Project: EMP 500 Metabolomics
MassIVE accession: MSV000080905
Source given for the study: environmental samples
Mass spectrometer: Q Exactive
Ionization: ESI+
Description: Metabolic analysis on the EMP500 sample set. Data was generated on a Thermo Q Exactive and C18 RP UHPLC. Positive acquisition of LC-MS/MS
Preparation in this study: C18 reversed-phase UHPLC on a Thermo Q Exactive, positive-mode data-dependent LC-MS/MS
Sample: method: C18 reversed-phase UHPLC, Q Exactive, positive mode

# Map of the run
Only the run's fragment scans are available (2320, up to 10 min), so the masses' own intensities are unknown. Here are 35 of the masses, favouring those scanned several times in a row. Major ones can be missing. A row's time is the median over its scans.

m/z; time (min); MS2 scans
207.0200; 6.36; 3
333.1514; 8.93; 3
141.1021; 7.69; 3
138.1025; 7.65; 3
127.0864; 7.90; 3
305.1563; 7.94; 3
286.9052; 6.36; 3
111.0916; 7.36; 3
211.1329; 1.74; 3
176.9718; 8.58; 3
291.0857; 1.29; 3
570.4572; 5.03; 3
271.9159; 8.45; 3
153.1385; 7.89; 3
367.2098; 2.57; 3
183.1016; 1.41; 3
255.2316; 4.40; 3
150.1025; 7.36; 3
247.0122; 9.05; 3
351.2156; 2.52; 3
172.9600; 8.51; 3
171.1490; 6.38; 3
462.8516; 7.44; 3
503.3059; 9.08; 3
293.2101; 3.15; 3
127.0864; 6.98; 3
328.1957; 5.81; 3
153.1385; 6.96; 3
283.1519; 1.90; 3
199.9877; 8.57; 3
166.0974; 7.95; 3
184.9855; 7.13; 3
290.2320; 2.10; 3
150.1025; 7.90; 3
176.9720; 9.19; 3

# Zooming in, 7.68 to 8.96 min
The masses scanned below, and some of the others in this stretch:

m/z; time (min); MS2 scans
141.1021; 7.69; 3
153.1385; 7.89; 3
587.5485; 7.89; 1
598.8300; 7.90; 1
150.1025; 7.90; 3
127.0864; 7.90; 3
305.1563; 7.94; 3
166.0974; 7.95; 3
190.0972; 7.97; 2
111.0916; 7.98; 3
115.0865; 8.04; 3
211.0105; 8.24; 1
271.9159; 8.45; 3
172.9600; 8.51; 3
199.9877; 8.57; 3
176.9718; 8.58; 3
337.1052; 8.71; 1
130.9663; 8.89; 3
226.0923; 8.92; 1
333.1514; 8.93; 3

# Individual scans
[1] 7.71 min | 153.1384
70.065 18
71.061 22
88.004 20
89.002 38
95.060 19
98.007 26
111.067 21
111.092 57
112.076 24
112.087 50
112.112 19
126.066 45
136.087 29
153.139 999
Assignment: Best ion formula, uncertain: C9H17N2+.

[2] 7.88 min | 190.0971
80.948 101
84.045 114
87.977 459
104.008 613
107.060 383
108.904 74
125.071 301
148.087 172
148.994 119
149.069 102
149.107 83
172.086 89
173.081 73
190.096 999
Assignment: Best ion formula, uncertain: C10H12N3O+.

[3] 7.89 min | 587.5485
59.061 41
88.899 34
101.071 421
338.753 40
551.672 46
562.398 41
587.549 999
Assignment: Likely inorganic or metal-containing ion. This scan alone may not settle the call. Estimated probability 0.78.

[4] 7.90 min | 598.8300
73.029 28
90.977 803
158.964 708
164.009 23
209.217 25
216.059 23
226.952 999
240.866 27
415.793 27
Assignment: Likely inorganic or metal-containing ion. Estimated probability 0.80.

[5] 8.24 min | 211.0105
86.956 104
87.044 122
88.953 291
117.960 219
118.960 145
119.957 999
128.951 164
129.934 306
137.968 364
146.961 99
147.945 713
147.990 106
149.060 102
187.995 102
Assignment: Likely inorganic or metal-containing ion. Estimated probability 0.80.

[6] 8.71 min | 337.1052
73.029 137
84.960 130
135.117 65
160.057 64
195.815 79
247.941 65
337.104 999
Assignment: Best ion formula, uncertain: C18H18NaO5+. This ion alone may not settle the call.

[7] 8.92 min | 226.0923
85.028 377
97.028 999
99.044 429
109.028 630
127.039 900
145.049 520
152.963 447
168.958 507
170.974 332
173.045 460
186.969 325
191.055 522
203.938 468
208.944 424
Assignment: C7H16NO7+; most likely C7H12O7 as [M+NH4]+. No structure assigned. Estimated probability 0.99.
Assigned peaks: 191.055 C7H11O6+ loss of H2O + NH3 | 173.045 C7H9O5+ loss of 2 H2O + NH3 | 145.049 C6H9O4+ | 127.039 C6H7O3+ | 109.028 C6H5O2+ | 99.044 C5H7O2+ | 97.028 C5H5O2+ | 85.028 C4H5O2+
Ranked candidates for C7H12O7 [M+NH4]+: [(2R,3R,4S,5R)-2,3,4,5-tetrahydroxy-6-oxohexyl] formate, O=COCC(O)C(O)C(O)C(O)C=O: 0.16 | (2,3,4,5,6-pentahydroxycyclohexyl) formate, O=COC1C(O)C(O)C(O)C(O)C1O: 0.10 | none of these: 0.74

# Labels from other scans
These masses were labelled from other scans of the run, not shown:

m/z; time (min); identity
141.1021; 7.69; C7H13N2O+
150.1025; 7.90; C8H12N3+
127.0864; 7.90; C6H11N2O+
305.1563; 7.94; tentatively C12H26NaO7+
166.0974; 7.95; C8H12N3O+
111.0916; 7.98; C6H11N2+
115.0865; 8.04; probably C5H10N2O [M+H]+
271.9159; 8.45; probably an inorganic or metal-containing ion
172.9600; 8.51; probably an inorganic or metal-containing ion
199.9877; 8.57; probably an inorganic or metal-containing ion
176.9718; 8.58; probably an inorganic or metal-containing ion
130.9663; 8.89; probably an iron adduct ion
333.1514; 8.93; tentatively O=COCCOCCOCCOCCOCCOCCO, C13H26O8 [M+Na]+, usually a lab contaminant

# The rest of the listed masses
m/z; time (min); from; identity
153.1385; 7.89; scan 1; tentatively C9H17N2+
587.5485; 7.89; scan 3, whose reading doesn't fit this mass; unlabelled
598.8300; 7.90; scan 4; probably an inorganic or metal-containing ion
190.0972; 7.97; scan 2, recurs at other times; tentatively C10H12N3O+ (perhaps background, or a peak's tail)
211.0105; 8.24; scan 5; probably an inorganic or metal-containing ion
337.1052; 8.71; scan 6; tentatively C18H18NaO5+
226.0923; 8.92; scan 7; probably C7H12O7 [M+NH4]+